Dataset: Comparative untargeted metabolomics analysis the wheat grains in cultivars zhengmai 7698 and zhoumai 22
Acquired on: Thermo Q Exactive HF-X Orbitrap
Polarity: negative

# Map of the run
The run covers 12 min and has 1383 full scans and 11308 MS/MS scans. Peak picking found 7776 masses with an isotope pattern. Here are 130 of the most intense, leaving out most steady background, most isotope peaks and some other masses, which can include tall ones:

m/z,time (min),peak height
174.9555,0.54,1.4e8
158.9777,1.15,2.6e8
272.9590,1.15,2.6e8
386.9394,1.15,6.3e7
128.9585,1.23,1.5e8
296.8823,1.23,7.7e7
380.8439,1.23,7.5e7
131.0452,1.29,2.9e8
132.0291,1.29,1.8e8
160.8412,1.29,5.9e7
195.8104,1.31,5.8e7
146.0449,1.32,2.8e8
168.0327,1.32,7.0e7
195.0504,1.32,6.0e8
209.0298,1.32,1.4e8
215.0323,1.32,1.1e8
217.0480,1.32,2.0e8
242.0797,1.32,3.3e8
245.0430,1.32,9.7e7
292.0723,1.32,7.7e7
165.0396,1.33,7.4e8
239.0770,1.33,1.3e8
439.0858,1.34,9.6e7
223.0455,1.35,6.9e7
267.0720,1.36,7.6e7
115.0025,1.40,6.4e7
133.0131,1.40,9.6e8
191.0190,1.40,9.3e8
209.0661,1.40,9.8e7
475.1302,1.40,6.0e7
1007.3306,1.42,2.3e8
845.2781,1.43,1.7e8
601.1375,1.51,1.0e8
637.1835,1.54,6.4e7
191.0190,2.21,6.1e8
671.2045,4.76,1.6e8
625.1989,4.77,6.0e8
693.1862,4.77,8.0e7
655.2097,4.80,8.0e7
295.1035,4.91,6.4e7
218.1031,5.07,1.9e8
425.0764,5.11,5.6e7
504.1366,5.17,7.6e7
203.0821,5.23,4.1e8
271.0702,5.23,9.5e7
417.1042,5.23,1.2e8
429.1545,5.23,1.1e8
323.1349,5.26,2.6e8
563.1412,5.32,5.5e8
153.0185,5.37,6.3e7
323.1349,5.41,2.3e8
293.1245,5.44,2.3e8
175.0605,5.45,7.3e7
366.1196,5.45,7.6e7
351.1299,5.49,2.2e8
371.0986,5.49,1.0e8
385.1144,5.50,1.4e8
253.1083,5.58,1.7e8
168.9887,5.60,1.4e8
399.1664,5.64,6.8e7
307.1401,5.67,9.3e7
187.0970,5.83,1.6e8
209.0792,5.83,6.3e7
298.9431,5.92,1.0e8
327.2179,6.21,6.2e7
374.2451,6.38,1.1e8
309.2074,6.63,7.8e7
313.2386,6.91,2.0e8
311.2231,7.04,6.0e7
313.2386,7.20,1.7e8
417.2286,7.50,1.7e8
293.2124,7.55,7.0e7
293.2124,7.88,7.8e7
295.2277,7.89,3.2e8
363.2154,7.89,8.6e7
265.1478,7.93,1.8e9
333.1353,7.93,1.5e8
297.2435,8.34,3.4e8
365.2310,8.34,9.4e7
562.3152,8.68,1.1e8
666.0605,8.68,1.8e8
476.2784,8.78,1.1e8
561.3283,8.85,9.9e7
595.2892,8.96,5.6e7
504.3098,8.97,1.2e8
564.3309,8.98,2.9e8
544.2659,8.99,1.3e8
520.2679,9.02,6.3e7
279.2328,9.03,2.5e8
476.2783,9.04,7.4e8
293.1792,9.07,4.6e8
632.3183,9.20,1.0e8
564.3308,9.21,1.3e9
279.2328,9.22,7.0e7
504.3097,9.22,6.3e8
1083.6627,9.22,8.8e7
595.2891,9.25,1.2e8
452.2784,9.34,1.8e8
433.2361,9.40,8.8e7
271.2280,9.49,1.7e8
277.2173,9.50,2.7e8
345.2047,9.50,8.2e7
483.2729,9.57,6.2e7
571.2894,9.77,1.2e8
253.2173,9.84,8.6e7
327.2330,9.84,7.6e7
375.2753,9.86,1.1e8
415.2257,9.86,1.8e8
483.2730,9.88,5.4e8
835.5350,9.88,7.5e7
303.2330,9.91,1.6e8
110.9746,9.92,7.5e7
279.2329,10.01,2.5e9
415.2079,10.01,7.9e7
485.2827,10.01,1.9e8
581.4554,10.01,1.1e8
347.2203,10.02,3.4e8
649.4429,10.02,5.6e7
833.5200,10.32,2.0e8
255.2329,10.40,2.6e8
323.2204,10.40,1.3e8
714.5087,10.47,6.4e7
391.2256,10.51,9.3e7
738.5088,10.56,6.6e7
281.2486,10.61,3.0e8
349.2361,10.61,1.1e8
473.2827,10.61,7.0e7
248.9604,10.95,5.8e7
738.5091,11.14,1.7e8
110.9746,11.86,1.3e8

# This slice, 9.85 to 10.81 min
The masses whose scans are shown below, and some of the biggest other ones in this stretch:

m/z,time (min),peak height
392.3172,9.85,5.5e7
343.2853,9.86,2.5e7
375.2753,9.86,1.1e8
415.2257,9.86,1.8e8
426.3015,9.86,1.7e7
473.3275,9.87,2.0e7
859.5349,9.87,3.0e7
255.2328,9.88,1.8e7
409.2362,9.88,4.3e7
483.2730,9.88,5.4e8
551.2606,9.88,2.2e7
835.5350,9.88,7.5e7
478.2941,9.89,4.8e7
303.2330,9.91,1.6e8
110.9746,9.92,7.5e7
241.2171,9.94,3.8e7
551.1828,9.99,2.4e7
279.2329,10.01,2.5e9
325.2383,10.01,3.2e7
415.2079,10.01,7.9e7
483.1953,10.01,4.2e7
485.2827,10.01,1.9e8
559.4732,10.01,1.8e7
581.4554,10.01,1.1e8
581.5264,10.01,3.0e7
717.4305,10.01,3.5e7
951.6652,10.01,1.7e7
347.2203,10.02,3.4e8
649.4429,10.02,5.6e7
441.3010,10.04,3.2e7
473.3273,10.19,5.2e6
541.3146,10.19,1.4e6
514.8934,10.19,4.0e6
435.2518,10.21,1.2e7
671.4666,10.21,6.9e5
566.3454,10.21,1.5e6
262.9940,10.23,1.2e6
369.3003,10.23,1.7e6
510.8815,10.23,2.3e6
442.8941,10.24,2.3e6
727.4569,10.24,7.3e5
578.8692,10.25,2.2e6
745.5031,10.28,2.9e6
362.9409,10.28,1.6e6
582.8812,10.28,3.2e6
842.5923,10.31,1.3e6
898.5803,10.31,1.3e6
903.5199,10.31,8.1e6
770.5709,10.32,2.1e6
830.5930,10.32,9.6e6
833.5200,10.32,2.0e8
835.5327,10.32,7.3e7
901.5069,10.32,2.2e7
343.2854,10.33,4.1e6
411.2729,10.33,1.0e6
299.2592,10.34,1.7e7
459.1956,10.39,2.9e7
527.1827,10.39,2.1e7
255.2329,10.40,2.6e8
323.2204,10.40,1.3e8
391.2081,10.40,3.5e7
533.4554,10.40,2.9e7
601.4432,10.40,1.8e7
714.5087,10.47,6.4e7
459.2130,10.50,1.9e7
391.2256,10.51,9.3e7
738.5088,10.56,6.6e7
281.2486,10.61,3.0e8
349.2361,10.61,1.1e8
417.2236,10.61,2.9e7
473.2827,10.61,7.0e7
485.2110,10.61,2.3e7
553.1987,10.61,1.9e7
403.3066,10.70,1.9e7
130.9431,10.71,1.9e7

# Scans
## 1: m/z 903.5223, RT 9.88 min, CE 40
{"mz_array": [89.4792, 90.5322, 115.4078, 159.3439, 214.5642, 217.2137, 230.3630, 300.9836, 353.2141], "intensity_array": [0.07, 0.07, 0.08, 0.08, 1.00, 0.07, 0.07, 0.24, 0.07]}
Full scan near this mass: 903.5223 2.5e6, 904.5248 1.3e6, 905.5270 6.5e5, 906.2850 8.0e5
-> Best ion formula, uncertain: C44H81NaO15P-. This ion alone may not settle the call. Much of the strong signal is not assigned to this ion.

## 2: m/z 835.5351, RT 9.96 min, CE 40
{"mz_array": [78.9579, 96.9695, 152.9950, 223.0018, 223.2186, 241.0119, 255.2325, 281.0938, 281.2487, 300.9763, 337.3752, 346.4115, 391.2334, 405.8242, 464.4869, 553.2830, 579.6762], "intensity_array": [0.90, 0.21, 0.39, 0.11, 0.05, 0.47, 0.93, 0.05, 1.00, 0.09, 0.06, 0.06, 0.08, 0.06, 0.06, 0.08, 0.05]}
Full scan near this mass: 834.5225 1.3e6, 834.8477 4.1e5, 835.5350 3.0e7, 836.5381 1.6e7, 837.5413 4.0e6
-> PI 16:0_18:1, C43H81O13P, [M-H]-; phosphatidylinositol by its class-specific fragments.
Peak assignments:
m/z 281.0938 C14H18O4P-
m/z 152.9950 C3H6O5P-
m/z 96.9695 H2O4P-
m/z 78.9579 O3P-

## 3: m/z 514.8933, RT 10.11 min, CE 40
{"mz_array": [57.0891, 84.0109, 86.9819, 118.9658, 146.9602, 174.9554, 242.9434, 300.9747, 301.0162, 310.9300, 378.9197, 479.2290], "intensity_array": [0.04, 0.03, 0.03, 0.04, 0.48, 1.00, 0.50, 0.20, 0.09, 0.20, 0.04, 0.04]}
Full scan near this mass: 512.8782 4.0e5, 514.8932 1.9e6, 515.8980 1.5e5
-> Reads as inorganic or metal-containing ion. A better scan would help confirm this. (p = 0.78)

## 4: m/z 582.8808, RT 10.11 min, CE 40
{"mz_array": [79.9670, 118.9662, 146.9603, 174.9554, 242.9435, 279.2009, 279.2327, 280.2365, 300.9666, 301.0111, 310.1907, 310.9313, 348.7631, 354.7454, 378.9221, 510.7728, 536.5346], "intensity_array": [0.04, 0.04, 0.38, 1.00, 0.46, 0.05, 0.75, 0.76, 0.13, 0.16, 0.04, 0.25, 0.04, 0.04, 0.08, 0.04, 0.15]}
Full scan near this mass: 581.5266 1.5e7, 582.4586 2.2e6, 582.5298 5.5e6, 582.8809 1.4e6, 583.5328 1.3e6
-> Reads as inorganic or metal-containing ion. A better scan would help confirm this. (p = 0.78) The spectrum may be mixed.

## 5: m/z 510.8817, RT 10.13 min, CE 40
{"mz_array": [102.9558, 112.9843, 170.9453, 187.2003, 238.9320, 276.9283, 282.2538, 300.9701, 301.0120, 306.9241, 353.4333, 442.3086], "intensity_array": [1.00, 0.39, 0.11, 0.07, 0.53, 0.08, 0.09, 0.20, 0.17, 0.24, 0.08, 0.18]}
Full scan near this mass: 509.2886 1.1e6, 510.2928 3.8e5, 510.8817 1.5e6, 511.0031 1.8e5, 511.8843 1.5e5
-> Reads as inorganic or metal-containing ion. (p = 0.80)

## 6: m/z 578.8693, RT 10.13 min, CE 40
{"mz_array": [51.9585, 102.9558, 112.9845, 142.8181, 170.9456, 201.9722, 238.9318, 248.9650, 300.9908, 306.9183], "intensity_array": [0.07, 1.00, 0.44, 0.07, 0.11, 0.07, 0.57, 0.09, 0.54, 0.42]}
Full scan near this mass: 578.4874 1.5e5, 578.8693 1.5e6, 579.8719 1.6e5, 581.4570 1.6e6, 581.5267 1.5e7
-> Reads as inorganic or metal-containing ion. (p = 0.80)

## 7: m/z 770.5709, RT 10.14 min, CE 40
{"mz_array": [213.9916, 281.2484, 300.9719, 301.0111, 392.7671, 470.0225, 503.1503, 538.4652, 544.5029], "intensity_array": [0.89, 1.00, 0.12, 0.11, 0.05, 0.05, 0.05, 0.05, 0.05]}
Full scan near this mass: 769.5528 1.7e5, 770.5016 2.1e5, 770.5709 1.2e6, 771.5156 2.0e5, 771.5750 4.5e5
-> Best ion formula, uncertain: C43H81NO8P-.

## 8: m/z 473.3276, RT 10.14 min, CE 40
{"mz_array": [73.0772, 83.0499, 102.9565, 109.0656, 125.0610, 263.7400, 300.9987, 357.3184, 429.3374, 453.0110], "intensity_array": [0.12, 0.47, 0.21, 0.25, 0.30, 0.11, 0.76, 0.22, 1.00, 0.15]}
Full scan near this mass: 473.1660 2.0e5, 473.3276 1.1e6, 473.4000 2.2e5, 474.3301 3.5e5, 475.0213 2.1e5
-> Best ion formula, uncertain: C29H45O5-.

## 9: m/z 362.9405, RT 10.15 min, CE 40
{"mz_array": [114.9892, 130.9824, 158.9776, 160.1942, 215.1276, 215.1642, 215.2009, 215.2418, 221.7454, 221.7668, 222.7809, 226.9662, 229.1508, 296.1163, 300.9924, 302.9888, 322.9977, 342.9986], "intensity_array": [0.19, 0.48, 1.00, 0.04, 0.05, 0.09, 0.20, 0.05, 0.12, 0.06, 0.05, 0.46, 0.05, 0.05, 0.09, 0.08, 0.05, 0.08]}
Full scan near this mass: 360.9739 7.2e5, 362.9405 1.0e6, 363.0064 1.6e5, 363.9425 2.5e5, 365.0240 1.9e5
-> Reads as inorganic or metal-containing ion. (p = 0.80)

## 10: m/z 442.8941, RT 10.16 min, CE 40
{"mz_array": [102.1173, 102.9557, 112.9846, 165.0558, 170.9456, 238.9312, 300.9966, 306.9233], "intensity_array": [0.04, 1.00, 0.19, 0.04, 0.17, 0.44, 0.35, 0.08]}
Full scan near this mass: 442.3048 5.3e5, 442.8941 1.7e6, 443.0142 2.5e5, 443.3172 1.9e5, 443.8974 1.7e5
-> Reads as inorganic or metal-containing ion. (p = 0.80)

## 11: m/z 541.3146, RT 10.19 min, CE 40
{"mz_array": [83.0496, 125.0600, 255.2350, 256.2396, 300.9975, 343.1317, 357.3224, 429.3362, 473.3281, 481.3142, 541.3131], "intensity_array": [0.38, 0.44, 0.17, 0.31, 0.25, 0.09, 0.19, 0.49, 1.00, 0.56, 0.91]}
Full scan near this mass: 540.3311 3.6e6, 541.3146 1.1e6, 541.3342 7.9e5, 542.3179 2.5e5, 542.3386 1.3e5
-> No annotation.

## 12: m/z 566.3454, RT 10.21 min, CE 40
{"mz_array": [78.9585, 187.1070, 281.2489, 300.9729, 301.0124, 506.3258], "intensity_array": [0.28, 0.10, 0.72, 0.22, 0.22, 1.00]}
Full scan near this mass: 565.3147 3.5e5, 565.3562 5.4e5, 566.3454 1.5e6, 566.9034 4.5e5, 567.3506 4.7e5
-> Best ion formula, uncertain: C27H53NO9P-.

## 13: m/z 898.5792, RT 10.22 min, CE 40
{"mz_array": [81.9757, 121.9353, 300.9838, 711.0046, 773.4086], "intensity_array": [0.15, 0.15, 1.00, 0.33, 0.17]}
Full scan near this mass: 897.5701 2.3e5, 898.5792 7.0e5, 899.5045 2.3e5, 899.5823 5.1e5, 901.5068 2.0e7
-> Best ion formula, uncertain: C46H86NNaO12P-. This ion alone may not settle the call.

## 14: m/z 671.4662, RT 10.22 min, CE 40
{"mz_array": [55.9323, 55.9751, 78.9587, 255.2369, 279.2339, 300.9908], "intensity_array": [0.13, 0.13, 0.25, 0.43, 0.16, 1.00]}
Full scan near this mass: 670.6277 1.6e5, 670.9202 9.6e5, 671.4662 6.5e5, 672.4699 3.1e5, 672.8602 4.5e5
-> Best ion formula, uncertain: C37H68O8P-. The spectrum may be mixed.

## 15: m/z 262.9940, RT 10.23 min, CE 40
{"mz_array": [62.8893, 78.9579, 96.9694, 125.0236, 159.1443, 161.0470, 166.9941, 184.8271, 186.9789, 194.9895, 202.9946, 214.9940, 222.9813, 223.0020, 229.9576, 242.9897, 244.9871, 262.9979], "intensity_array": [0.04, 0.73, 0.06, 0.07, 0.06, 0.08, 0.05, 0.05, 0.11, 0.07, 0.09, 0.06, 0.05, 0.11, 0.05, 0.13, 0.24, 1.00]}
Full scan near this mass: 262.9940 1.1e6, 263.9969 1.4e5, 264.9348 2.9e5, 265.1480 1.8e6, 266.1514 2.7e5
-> No confident match or formula.

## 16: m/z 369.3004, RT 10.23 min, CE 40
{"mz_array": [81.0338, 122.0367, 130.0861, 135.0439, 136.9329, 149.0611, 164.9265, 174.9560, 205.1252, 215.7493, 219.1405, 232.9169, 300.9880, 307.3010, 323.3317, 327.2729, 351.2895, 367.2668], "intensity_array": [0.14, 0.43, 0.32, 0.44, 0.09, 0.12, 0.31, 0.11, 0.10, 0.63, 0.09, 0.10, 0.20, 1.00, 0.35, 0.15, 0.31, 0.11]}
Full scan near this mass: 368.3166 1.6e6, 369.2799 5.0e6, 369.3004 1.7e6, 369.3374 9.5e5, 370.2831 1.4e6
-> Best ion formula, uncertain: C22H41O4-. The spectrum may be mixed.

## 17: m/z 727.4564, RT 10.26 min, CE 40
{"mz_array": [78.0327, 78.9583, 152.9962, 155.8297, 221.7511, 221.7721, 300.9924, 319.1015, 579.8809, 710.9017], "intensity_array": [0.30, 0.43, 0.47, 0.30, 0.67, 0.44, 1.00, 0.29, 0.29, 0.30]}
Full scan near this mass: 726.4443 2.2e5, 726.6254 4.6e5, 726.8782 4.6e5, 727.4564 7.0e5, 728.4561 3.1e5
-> Best ion formula, uncertain: C39H68O10P-.

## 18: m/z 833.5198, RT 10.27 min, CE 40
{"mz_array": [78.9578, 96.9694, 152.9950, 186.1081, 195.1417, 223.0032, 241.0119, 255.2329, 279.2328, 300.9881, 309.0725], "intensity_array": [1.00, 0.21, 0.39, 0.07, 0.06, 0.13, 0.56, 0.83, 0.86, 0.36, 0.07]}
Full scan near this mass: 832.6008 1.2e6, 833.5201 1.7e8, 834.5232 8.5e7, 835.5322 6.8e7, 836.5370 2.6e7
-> Fragments are those of a phosphatidylinositol. Mass fits PI 16:0_18:2, C43H79O13P, as [M-H]-. Chain lengths come from the fragments; sn-positions and double-bond positions are open.
Peak assignments:
m/z 309.0725 C11H18O8P-
m/z 152.9950 C3H6O5P-
m/z 96.9694 H2O4P-
m/z 78.9578 O3P-

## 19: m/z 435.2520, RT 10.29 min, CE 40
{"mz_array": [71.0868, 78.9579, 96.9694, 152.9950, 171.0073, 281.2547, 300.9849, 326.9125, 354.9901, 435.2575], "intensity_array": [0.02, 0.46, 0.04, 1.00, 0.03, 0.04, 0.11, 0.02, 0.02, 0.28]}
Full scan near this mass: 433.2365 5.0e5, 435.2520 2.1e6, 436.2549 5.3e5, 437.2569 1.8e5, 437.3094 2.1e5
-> C21H41O7P, seen as [M-H]-: LPA 18:1. Compound class: lysophosphatidic acid.
Peak assignments:
m/z 152.9950 C3H6O5P-
m/z 96.9694 H2O4P-
m/z 78.9579 O3P-

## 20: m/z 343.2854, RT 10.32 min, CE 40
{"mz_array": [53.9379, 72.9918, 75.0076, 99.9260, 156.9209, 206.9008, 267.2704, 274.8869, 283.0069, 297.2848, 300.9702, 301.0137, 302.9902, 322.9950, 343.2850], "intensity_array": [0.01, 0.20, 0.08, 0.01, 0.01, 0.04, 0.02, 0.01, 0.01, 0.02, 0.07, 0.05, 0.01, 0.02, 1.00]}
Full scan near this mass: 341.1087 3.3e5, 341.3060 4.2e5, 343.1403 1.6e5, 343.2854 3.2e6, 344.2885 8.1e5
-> Best ion formula, uncertain: C20H39O4-. (p = 0.88). Class: Fatty Acyls. A better scan would help confirm this.
Peak assignments:
m/z 343.2850 precursor
m/z 75.0076 C2H3O3-
m/z 72.9918 C2HO3-

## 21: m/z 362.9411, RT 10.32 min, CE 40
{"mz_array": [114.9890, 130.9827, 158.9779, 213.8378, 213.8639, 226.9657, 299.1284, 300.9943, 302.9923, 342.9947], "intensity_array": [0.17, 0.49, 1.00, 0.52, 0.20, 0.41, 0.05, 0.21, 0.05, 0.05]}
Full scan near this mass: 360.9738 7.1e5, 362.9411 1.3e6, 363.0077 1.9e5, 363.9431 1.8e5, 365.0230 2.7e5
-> Reads as inorganic or metal-containing ion. (p = 0.80)

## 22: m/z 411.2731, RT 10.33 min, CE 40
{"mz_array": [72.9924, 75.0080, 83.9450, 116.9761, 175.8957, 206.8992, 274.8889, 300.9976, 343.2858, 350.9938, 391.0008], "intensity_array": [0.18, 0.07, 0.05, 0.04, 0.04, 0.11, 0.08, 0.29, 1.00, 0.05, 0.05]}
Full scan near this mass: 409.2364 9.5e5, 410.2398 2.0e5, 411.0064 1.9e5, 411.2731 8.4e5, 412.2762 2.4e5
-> Best ion formula, uncertain: C21H40NaO6-. This ion alone may not settle the call.

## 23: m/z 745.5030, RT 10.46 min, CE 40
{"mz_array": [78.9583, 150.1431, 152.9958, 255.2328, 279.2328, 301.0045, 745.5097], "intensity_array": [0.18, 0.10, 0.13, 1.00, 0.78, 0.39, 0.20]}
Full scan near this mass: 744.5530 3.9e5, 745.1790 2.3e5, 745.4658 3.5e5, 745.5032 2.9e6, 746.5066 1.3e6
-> PG 16:0_18:2, C40H75O10P, [M-H]-; phosphatidylglycerol (or its isomer BMP) by its class-specific fragments.
Peak assignments:
m/z 152.9958 C3H6O5P-
m/z 78.9583 O3P-

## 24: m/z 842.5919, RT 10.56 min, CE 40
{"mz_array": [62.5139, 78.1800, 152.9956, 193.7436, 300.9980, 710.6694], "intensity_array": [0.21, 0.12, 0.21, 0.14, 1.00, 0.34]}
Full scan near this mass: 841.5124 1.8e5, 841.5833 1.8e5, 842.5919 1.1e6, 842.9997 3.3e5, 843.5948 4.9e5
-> Best ion formula, uncertain: C46H85NO10P-.

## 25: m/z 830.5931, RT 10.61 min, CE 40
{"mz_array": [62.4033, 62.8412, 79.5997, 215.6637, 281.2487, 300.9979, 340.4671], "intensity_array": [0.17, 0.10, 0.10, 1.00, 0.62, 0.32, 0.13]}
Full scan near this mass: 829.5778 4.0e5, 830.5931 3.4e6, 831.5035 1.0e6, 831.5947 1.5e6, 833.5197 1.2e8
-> Best ion formula, uncertain: C45H85NO10P-. A better scan would help confirm this. Much of the strong signal is not assigned to this ion.

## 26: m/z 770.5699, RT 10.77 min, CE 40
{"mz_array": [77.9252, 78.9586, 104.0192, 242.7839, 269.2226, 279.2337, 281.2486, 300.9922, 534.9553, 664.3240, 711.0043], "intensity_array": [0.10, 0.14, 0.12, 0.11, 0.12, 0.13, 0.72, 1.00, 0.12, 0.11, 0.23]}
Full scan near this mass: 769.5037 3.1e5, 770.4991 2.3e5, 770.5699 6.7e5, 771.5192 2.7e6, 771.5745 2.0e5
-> Best ion formula, uncertain: C43H81NO8P-.

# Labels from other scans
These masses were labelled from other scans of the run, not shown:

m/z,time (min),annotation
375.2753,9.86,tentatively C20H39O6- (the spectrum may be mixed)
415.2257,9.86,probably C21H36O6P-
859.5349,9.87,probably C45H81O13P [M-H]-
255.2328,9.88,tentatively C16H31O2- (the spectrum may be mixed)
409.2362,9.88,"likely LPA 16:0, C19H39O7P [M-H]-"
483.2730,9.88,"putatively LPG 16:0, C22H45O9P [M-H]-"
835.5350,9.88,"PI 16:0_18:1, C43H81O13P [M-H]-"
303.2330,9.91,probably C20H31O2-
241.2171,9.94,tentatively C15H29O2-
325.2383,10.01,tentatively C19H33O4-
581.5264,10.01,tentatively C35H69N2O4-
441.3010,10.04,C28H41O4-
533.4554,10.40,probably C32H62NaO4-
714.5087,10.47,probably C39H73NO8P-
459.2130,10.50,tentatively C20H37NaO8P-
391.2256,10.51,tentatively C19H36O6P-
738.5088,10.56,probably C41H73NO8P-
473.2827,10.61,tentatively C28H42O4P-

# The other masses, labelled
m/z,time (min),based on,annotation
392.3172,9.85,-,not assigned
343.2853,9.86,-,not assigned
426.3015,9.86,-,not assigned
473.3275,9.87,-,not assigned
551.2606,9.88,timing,probably [M-H+HCOONa]- of the molecule that gives 483.2730 (putatively LPG 16:0)
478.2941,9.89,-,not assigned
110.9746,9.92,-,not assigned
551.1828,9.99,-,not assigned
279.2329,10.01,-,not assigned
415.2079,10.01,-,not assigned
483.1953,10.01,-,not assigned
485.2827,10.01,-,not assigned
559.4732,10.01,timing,probably [2M-H]- of the molecule that gives 325.2383 (tentatively C18H32O2)
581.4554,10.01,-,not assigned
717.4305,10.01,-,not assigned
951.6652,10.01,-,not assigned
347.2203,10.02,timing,probably [M-H+HCOONa]- of the molecule that gives 325.2383 (tentatively C18H32O2)
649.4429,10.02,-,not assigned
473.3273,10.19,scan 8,tentatively C29H45O5-
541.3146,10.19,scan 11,not assigned
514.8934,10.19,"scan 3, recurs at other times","probably an inorganic or metal-containing ion (perhaps background, or a peak's tail)"
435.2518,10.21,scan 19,"putatively LPA 18:1, C21H41O7P [M-H]-"
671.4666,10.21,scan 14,tentatively C37H68O8P- (the spectrum may be mixed)
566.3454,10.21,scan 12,tentatively C27H53NO9P-
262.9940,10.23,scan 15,not assigned
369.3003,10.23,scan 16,tentatively C22H41O4- (the spectrum may be mixed)
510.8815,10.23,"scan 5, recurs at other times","probably an inorganic or metal-containing ion (perhaps background, or a peak's tail)"
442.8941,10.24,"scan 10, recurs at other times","probably an inorganic or metal-containing ion (perhaps background, or a peak's tail)"
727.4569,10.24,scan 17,tentatively C39H68O10P-
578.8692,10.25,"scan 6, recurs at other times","probably an inorganic or metal-containing ion (perhaps background, or a peak's tail)"
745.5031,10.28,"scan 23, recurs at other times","PG 16:0_18:2 or its isomer BMP, C40H75O10P [M-H]- (perhaps background, or a peak's tail)"
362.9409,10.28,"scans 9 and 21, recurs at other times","probably an inorganic or metal-containing ion (perhaps background, or a peak's tail)"
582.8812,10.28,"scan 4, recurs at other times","probably an inorganic or metal-containing ion (perhaps background, or a peak's tail)"
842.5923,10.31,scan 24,tentatively C46H85NO10P-
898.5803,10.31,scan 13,tentatively C46H86NNaO12P-
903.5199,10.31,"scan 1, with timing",probably [M-H+HCOONa]- of the molecule that gives 835.5327 (PI 16:0_18:1)
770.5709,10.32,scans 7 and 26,tentatively C43H81NO8P-
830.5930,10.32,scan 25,tentatively C45H85NO10P- (the spectrum may be mixed)
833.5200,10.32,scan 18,"PI 16:0_18:2, C43H79O13P [M-H]-"
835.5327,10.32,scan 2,"PI 16:0_18:1, C43H81O13P [M-H]-"
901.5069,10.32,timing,probably [M-H+HCOONa]- of the molecule that gives 833.5200 (PI 16:0_18:2)
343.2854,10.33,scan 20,tentatively C20H39O4-
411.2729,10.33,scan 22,tentatively C21H40NaO6-
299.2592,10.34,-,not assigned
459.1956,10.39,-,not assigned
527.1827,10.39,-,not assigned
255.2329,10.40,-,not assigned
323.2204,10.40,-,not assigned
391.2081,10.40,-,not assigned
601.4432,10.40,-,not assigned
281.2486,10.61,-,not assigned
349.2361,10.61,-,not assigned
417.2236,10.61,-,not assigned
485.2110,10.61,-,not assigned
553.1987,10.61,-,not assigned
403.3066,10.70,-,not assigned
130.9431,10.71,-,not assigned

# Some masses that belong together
- At 9.88 min, 2 masses probably come from one molecule, putatively LPG 16:0 (C22H45O9P): 483.2730 [M-H]- and 551.2606 [M-H+HCOONa]-.
- At 10.01 min, 3 masses probably come from one molecule, C18H32O2: 325.2383 [M+HCOO]-, 347.2203 [M-H+HCOONa]- and 559.4732 [2M-H]-.
- At 10.32 min, 2 masses probably come from one molecule, PI 16:0_18:2 (C43H79O13P): 833.5200 [M-H]- and 901.5069 [M-H+HCOONa]-.
- At 10.32 min, 2 masses probably come from one molecule, PI 16:0_18:1 (C43H81O13P): 835.5327 [M-H]- and 903.5199 [M-H+HCOONa]-.